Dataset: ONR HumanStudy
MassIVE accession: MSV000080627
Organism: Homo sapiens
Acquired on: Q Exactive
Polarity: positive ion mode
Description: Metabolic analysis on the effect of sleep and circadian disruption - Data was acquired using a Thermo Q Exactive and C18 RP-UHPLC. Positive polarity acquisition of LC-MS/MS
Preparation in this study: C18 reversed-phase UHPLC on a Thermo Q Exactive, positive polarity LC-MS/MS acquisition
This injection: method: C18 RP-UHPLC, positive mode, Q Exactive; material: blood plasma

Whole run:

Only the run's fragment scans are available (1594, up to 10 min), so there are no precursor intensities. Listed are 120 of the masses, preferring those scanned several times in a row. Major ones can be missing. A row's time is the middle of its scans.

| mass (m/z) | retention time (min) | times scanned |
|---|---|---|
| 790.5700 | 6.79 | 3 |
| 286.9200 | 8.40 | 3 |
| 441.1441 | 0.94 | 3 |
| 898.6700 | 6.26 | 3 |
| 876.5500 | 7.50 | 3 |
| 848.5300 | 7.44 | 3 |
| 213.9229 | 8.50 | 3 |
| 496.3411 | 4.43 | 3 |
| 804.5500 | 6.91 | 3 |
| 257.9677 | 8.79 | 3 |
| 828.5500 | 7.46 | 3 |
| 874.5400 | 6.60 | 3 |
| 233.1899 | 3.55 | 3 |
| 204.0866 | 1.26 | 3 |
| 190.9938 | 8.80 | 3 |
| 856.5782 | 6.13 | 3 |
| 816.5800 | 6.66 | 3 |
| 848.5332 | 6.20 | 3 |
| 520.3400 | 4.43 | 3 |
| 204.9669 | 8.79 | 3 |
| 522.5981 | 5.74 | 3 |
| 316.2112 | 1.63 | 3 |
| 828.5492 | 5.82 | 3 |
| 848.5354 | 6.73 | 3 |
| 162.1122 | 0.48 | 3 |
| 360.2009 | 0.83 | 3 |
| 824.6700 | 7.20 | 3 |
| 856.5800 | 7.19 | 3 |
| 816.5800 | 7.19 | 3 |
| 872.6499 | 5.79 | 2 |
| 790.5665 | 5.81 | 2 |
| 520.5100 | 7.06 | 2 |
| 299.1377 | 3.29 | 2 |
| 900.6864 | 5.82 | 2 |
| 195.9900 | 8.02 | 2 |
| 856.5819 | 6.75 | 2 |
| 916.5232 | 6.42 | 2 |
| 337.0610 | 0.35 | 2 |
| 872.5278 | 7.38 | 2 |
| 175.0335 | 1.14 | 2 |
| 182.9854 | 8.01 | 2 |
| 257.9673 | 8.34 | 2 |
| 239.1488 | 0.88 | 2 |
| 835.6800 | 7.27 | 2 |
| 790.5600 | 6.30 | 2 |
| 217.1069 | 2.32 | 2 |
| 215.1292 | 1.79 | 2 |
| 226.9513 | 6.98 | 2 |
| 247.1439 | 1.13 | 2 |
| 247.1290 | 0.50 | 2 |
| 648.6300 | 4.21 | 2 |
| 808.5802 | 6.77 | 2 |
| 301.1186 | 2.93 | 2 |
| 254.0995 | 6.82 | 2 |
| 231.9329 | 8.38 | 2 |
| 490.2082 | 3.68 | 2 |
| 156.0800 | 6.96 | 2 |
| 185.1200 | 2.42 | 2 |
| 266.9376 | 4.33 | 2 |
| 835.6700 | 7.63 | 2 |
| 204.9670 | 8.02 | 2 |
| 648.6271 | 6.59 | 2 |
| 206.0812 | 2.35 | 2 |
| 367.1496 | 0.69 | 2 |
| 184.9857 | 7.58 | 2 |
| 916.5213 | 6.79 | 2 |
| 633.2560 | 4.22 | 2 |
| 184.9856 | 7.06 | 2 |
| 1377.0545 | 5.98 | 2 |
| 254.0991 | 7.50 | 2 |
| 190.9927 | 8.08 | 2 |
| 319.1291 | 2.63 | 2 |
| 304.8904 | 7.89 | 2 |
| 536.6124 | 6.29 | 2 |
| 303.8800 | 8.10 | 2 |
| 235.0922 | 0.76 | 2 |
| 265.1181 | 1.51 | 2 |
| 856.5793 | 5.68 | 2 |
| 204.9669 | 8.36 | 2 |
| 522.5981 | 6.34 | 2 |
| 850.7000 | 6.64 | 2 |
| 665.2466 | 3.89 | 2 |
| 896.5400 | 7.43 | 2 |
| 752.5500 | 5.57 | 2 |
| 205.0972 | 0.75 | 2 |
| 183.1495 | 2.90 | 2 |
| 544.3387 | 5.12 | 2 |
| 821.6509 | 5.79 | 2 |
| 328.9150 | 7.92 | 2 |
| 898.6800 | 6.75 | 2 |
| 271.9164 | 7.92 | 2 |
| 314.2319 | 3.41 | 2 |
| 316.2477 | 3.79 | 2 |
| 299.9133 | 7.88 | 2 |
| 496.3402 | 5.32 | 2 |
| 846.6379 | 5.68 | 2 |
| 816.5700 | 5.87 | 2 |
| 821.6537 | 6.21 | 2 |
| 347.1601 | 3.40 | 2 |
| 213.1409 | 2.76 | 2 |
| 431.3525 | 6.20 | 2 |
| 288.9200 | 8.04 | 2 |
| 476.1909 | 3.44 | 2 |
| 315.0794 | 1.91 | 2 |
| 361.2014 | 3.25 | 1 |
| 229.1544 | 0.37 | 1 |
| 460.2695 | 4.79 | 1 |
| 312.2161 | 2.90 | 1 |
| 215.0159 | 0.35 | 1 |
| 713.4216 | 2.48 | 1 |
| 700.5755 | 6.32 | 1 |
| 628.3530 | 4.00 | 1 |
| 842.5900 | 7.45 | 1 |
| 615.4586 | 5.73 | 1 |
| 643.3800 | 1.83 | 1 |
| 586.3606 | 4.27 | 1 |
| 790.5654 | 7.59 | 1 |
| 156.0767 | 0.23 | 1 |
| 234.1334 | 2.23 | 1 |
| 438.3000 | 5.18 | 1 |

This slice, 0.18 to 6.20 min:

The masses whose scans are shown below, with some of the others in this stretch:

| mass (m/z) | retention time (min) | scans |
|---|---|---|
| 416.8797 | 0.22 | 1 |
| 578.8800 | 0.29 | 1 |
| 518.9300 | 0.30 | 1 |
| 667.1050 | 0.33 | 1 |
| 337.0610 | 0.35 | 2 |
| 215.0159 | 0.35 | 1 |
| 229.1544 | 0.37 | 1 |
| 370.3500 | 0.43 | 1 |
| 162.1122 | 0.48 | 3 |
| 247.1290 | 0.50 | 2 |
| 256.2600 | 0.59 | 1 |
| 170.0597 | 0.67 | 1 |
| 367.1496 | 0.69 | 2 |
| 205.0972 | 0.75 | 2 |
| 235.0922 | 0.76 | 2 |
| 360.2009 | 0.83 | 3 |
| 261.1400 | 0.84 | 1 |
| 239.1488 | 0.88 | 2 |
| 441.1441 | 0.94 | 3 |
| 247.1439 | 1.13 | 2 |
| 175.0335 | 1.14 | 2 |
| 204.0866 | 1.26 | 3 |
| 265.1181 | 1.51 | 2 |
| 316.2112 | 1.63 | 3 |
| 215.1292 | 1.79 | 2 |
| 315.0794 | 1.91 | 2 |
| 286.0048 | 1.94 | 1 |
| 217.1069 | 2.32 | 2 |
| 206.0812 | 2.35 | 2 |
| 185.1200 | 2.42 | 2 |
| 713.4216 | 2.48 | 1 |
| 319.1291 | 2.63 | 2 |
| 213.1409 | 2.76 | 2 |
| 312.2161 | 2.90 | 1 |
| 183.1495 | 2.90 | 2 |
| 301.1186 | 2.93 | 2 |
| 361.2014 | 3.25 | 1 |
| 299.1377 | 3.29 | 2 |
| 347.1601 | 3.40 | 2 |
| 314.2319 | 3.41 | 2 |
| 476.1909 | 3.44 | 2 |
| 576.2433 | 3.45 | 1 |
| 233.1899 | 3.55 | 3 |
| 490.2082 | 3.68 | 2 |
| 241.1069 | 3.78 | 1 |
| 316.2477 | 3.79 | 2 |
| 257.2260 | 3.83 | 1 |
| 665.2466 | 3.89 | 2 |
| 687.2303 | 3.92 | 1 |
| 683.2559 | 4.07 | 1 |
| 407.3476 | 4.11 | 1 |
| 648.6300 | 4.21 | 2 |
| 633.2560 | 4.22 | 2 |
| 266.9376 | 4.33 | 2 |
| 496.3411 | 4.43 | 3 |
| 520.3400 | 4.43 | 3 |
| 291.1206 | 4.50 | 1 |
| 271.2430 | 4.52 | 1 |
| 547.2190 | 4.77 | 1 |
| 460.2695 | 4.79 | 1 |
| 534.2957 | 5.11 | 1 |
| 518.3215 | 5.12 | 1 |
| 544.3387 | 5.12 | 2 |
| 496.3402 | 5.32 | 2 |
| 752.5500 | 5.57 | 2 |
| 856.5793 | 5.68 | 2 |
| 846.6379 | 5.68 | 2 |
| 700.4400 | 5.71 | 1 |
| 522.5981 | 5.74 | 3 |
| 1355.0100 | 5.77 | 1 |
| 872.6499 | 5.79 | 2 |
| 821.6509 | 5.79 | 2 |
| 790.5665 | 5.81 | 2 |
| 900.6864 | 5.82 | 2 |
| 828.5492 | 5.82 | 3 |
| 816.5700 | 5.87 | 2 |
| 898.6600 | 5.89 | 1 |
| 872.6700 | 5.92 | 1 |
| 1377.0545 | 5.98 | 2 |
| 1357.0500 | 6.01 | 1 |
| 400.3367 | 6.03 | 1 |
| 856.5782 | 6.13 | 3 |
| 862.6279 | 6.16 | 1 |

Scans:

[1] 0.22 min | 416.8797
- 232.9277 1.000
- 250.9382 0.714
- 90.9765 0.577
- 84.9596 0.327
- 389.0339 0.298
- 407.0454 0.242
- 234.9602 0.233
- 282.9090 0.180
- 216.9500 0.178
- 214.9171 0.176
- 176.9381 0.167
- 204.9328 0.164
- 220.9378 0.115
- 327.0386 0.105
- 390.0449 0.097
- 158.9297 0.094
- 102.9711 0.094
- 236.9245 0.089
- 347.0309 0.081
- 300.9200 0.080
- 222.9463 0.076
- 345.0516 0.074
Likely inorganic or metal-containing ion.

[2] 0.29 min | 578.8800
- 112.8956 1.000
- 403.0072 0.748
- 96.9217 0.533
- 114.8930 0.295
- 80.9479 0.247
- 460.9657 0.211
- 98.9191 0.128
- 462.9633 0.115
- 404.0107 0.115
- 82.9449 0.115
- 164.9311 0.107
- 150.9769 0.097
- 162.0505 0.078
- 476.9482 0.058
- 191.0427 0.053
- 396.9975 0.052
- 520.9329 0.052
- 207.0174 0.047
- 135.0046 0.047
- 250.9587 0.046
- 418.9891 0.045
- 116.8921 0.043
Likely inorganic or metal-containing ion.

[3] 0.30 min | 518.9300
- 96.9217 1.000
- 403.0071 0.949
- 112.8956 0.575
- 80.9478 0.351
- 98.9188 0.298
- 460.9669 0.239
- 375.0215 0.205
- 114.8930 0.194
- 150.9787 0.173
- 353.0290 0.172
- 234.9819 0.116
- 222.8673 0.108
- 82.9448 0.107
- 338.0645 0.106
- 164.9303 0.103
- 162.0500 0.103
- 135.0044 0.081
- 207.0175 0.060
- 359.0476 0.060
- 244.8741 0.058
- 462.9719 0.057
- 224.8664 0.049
Likely inorganic or metal-containing ion.

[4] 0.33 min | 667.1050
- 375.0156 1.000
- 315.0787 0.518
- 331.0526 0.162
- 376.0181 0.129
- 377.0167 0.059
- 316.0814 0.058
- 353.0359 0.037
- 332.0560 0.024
Ranked ion formulas (unconfirmed): C18H27N4O23+, score 0.22. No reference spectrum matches.

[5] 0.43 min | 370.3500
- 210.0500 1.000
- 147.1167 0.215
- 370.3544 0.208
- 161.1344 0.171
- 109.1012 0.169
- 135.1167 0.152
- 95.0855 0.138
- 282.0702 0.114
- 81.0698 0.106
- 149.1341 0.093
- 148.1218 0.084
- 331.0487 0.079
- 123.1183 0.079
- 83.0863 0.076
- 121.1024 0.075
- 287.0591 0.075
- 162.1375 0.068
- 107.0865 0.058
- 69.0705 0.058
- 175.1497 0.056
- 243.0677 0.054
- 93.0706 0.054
Fragments with one fitting formula: 147.1167 C11H15+, 135.1167 C10H15+, 109.1012 C8H13+, 95.0855 C7H11+, 93.0706 C7H9+, 83.0863 C6H11+, 81.0698 C6H9+, 69.0705 C5H9+. Formula: undetermined. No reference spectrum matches.

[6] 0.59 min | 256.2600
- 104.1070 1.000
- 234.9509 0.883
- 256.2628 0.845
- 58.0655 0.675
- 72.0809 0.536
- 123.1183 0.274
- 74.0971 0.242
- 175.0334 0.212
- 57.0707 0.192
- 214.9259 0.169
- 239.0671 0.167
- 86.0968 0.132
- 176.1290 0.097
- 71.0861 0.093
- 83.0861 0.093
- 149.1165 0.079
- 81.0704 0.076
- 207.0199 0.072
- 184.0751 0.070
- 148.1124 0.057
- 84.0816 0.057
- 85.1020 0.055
Formula: undetermined. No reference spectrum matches.

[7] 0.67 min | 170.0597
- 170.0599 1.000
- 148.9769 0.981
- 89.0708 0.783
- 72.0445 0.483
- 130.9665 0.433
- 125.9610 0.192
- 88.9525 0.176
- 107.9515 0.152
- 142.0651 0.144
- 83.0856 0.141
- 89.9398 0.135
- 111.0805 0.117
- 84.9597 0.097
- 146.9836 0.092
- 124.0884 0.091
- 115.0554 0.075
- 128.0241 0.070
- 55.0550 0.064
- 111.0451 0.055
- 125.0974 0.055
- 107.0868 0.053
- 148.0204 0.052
Tentative composition C11H8NO+. This ion alone may not settle the call. Some main peaks are unassigned, so the spectrum may be mixed.

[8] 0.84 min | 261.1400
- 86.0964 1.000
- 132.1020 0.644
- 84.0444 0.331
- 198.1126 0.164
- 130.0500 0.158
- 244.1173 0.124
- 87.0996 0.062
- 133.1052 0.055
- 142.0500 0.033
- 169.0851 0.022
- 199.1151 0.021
Formula: undetermined. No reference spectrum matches.

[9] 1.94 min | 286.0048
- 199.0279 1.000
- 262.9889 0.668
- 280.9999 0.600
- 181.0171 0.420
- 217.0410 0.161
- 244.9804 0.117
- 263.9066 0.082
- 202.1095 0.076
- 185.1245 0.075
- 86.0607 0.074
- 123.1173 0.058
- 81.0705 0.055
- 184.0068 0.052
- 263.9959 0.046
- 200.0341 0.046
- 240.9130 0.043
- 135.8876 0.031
Fragments with one fitting formula: 81.0705 C6H9+. Formula: undetermined. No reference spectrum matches.

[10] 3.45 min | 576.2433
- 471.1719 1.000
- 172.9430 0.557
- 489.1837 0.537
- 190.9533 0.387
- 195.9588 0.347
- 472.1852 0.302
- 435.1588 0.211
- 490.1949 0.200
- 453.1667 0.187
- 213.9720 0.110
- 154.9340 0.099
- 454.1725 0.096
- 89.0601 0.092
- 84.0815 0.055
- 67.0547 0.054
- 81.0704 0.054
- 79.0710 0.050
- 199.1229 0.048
Fragments with one fitting formula: 89.0601 C4H9O2+, 84.0815 C5H10N+, 81.0704 C6H9+, 67.0547 C5H7+. Formula: undetermined. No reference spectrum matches.

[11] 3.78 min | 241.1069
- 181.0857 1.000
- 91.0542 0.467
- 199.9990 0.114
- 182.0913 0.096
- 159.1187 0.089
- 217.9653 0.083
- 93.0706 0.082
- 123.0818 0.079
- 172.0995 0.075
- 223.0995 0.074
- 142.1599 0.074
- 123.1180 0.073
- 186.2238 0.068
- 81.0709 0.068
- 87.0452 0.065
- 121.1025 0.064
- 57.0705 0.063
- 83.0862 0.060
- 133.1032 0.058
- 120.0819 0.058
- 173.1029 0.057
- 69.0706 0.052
Likely formula C12H16O5 ([M+H]+, ion C12H17O5+).
Annotated peaks: 57.0705 = C4H9+; 69.0706 = C5H9+; 83.0862 = C6H11+; 91.0542 = C7H7+; 93.0706 = C7H9+; 181.0857 = C10H13O3+ (C2H4O2 lost)

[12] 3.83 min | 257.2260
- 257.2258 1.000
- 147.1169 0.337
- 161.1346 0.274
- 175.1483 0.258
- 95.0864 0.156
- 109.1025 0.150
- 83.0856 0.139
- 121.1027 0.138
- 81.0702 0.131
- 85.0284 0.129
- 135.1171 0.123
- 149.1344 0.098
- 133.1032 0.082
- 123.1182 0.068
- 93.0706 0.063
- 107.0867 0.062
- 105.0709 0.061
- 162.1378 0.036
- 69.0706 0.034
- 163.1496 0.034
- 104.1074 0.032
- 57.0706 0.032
Tentative composition C19H29+. This scan alone may not settle the call.
Annotated peaks: 57.0706 = C4H9+; 69.0706 = C5H9+; 81.0702 = C6H9+; 83.0856 = C6H11+; 93.0706 = C7H9+; 95.0864 = C7H11+; 135.1171 = C10H15+; 147.1169 = C11H15+; 175.1483 = C13H19+ (C6H10 lost); 257.2258 = C19H29+ precursor

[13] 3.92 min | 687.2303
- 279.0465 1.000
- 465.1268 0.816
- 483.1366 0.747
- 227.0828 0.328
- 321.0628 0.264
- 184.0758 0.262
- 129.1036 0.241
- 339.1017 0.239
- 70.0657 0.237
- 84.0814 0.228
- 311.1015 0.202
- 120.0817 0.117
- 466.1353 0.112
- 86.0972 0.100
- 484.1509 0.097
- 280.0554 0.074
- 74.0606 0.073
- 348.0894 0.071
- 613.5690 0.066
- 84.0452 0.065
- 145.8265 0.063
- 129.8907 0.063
Fragments with one fitting formula: 120.0817 C8H10N+, 86.0972 C5H12N+, 84.0814 C5H10N+, 84.0452 C4H6NO+, 74.0606 C3H8NO+, 70.0657 C4H8N+. Commonly read as 84.0814 (lysine or pipecolate immonium), 70.0657 (proline immonium), though other structures fit. Ranked ion formulas (unconfirmed): C38H36N2NaO9+, score 0.30. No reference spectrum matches.

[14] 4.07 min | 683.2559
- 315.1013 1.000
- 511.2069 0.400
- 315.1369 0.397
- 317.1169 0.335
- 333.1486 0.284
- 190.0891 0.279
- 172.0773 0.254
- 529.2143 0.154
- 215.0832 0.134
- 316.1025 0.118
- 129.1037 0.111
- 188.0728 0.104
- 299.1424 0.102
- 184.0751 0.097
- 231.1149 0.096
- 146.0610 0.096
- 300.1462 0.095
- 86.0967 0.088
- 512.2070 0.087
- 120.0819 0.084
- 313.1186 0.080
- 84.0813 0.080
Fragments with one fitting formula: 86.0967 C5H12N+, 84.0813 C5H10N+. Formula: undetermined. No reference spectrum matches.

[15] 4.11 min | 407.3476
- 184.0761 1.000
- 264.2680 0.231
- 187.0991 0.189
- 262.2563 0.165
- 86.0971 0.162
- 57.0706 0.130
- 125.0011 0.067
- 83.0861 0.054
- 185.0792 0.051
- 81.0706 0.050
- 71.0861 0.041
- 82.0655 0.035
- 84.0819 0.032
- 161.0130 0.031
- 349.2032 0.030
Fragments with one fitting formula: 86.0971 C5H12N+, 83.0861 C6H11+, 81.0706 C6H9+, 57.0706 C4H9+. Ranked ion formulas (unconfirmed): C21H47N2O5+, score 0.21. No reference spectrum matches.

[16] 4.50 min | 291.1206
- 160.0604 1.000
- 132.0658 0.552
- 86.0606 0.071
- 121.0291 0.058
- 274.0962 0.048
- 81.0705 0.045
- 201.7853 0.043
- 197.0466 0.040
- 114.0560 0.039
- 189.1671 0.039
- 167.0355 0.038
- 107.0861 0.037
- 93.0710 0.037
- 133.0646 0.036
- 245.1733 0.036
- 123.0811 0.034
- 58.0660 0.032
Composition C14H20NaO5+; not identified further. This ion alone may not settle the call. Some main peaks are unassigned, so the spectrum may be mixed.

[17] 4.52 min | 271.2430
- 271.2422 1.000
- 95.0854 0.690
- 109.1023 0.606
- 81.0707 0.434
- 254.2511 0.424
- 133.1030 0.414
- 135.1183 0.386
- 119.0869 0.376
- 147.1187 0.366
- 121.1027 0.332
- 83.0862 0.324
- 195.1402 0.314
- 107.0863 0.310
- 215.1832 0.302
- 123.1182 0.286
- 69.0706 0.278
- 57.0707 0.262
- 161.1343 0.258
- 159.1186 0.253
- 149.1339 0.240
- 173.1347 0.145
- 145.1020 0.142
Composition C20H31+; not identified further. This scan alone may not settle the call.

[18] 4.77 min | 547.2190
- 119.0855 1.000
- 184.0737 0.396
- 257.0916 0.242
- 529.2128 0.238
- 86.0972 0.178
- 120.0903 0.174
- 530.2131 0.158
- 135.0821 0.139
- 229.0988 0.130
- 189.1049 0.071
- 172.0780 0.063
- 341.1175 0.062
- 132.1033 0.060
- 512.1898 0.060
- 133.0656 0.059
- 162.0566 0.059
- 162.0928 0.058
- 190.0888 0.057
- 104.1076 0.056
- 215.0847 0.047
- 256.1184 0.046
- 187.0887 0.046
Fragments with one fitting formula: 119.0855 C9H11+, 104.1076 C5H14NO+, 86.0972 C5H12N+. Formula: undetermined. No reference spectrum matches.

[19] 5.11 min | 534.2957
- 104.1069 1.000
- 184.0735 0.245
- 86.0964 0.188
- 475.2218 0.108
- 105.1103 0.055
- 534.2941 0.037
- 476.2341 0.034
Likely the lipid LPC 16:0 (C24H50NO7P, [M+K]+). This scan alone may not settle the call.
Annotated peaks: 86.0964 = C5H12N+; 104.1069 = C5H14NO+; 475.2218 = C21H41KO7P+ (C3H9N lost); 534.2941 = C24H50KNO7P+ precursor

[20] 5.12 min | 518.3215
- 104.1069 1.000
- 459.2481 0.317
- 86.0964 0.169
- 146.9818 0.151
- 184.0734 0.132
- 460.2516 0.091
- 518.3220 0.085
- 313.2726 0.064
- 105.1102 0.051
Comes out with scan 19, and the two masses fit one molecule, C24H50NO7P, as [M+K]+ there and [M+Na]+ here. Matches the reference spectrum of LPC 16:0: C24H50NO7P, ion [M+Na]+. The spectrum gives chain length, not branching or attachment site.
Annotated peaks: 86.0964 = C5H12N+; 104.1069 = C5H14NO+; 146.9818 = C2H5NaO4P+; 313.2726 = C19H37O3+; 459.2481 = C21H41NaO7P+ (C3H9N lost); 518.3220 = C24H50NNaO7P+ precursor

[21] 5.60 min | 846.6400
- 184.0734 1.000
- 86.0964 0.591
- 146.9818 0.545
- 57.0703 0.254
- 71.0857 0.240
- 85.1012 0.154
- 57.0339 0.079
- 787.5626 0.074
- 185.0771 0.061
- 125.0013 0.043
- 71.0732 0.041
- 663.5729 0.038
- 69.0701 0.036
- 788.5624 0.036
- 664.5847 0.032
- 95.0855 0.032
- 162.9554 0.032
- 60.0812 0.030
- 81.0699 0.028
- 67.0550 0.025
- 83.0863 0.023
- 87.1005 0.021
Likely formula C50H88NO7P ([M+H]+, ion C50H89NO7P+). This scan alone may not settle the call.
Annotated peaks: 57.0339 = C3H5O+; 57.0703 = C4H9+; 71.0857 = C5H11+; 85.1012 = C6H13+; 86.0964 = C5H12N+; 184.0734 = C5H15NO4P+; 787.5626 = C47H80O7P+ (C3H9N lost)

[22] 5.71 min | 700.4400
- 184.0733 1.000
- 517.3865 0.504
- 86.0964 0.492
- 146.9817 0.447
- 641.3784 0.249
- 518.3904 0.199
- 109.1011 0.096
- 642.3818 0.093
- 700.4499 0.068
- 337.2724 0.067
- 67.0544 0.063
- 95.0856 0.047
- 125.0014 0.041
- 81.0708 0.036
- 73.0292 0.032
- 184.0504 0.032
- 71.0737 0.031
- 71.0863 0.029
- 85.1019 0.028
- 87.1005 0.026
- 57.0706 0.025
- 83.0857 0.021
Fragments with one fitting formula: 109.1011 C8H13+, 86.0964 C5H12N+, 67.0544 C5H7+. Formula: undetermined. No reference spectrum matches.

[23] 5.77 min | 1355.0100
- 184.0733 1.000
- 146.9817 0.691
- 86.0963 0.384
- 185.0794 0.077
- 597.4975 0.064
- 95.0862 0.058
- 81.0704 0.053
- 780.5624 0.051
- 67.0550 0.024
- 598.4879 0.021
Fragments with one fitting formula: 95.0862 C7H11+, 86.0963 C5H12N+, 81.0704 C6H9+. Formula: undetermined. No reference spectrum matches.

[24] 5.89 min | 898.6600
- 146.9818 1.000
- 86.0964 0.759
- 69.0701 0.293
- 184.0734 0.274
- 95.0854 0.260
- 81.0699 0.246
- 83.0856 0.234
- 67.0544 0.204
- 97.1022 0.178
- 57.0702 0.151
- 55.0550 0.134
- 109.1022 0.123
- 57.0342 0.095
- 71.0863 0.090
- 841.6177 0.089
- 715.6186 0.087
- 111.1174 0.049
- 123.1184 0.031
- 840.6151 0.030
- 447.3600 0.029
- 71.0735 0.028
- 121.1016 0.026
Tentative composition C50H92NO12+. This ion alone may not settle the call.
Annotated peaks: 55.0550 = C4H7+; 57.0342 = C3H5O+; 57.0702 = C4H9+; 67.0544 = C5H7+; 69.0701 = C5H9+; 71.0863 = C5H11+; 81.0699 = C6H9+; 83.0856 = C6H11+; 86.0964 = C5H12N+; 95.0854 = C7H11+; 111.1174 = C8H15+

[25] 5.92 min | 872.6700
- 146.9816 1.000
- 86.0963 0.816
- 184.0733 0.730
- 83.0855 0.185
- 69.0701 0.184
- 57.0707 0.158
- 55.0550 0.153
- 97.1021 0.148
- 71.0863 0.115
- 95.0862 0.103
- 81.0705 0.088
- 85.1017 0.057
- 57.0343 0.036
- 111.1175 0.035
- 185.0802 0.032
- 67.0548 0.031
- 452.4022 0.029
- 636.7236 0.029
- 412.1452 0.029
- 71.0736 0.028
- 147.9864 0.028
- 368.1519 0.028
Fragments with one fitting formula: 97.1021 C7H13+, 95.0862 C7H11+, 86.0963 C5H12N+, 85.1017 C6H13+, 83.0855 C6H11+, 81.0705 C6H9+, 71.0863 C5H11+, 69.0701 C5H9+, 57.0707 C4H9+, 55.0550 C4H7+. Formula: undetermined. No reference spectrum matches.

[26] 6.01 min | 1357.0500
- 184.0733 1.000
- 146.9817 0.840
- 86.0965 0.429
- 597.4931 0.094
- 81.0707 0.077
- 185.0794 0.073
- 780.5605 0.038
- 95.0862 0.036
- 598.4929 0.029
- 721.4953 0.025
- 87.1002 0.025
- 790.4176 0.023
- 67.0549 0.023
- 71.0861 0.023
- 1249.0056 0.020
Fragments with one fitting formula: 86.0965 C5H12N+, 81.0707 C6H9+. Formula: undetermined. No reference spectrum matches.

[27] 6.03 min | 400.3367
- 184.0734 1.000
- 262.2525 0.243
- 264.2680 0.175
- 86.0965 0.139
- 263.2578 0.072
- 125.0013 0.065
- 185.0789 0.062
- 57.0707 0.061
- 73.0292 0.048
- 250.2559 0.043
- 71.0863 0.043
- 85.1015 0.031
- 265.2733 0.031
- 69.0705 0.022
Fragments with one fitting formula: 86.0965 C5H12N+, 57.0707 C4H9+. Formula: undetermined. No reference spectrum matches.

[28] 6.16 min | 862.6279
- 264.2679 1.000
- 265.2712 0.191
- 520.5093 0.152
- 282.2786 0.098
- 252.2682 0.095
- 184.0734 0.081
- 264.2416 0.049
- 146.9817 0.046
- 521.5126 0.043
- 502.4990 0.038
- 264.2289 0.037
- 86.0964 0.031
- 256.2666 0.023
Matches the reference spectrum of Hex2Cer 18:1;O2/16:0: C46H87NO13, ion [M+H]+.
Annotated peaks: 252.2682 = C17H34N+; 264.2679 = C18H34N+; 282.2786 = C18H36NO+; 502.4990 = C34H64NO+; 520.5093 = C34H66NO2+

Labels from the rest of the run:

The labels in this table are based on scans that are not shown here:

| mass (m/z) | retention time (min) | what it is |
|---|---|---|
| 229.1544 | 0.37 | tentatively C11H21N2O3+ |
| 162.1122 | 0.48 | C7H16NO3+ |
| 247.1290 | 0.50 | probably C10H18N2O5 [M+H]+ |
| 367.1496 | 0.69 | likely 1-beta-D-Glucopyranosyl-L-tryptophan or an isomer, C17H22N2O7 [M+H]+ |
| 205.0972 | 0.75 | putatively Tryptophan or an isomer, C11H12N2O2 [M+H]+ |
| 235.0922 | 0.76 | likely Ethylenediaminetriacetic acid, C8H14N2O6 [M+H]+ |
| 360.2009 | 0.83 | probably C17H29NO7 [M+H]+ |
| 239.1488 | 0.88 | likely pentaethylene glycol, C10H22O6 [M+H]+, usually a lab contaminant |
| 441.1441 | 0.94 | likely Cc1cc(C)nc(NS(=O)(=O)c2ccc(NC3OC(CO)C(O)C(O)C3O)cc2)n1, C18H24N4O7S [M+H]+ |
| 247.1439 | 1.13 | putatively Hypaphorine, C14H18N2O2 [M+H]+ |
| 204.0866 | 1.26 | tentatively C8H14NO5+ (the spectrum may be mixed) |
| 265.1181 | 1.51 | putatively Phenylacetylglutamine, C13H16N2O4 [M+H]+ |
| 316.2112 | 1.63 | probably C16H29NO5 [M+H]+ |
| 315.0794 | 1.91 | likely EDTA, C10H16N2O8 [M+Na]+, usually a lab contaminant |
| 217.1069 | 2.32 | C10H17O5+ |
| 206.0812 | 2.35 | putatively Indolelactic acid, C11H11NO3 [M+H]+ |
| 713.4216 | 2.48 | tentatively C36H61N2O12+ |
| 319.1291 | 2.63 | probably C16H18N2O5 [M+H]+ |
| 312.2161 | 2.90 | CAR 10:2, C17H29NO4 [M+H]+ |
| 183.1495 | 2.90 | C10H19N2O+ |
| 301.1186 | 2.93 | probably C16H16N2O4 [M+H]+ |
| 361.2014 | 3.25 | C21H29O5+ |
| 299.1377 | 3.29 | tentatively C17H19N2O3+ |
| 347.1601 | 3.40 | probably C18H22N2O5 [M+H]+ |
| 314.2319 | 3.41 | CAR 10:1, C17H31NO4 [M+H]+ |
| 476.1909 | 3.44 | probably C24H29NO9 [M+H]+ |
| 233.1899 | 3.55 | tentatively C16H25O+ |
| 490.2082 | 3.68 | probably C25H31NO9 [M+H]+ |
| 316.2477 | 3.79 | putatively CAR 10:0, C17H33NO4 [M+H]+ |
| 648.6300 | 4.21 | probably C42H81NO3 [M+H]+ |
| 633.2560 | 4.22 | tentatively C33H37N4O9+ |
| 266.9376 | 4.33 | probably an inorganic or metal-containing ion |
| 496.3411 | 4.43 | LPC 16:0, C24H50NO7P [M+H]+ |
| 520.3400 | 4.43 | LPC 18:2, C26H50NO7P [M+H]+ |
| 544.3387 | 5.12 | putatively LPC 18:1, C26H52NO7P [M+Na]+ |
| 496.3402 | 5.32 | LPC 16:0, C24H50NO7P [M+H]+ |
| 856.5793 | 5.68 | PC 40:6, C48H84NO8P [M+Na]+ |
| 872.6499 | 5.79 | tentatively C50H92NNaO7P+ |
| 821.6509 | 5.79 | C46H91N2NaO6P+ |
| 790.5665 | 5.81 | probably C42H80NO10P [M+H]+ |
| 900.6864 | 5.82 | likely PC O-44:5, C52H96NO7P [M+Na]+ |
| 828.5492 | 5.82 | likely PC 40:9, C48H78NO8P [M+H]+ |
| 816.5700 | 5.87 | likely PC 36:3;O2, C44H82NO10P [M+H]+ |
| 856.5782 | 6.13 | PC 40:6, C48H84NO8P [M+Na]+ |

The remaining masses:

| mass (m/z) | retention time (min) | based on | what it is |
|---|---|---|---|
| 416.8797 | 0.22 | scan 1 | probably an inorganic or metal-containing ion |
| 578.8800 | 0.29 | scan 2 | probably an inorganic or metal-containing ion |
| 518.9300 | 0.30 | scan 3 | probably an inorganic or metal-containing ion |
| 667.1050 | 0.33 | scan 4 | unknown |
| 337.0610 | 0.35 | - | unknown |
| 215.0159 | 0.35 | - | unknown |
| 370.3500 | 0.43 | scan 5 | unknown |
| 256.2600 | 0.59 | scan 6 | unknown |
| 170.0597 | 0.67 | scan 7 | tentatively C11H8NO+ (the spectrum may be mixed) |
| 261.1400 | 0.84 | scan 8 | unknown |
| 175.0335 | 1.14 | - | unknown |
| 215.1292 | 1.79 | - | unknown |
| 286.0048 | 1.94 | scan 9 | unknown |
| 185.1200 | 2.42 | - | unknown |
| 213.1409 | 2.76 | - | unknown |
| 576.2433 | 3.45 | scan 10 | unknown |
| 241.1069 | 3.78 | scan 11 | probably C12H16O5 [M+H]+ |
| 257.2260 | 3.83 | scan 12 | tentatively C19H29+ |
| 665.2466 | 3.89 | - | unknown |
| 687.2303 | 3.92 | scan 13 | unknown |
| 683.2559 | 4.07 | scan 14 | unknown |
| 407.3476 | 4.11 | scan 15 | unknown |
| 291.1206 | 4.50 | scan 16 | probably C14H20NaO5+ (the spectrum may be mixed) |
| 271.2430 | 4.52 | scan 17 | probably C20H31+ |
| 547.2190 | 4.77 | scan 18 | unknown |
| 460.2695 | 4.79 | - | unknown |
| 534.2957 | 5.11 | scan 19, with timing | probably [M+K]+ of the molecule that gives 518.3215 (putatively LPC 16:0) |
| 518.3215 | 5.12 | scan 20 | putatively LPC 16:0, C24H50NO7P [M+Na]+ |
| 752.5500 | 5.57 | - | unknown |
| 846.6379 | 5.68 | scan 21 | probably C50H88NO7P [M+H]+ |
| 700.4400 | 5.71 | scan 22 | unknown |
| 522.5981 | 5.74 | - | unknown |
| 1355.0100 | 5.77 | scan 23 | unknown |
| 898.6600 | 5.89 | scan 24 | tentatively C50H92NO12+ |
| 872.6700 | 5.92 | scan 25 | unknown |
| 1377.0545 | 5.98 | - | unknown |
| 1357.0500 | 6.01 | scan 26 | unknown |
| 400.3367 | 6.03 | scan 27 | unknown |
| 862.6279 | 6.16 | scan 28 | putatively Hex2Cer 18:1;O2/16:0, C46H87NO13 [M+H]+ |

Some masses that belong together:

- At 5.12 min, 2 masses probably come from one molecule, putatively LPC 16:0 (C24H50NO7P): 518.3215 [M+Na]+ and 534.2957 [M+K]+.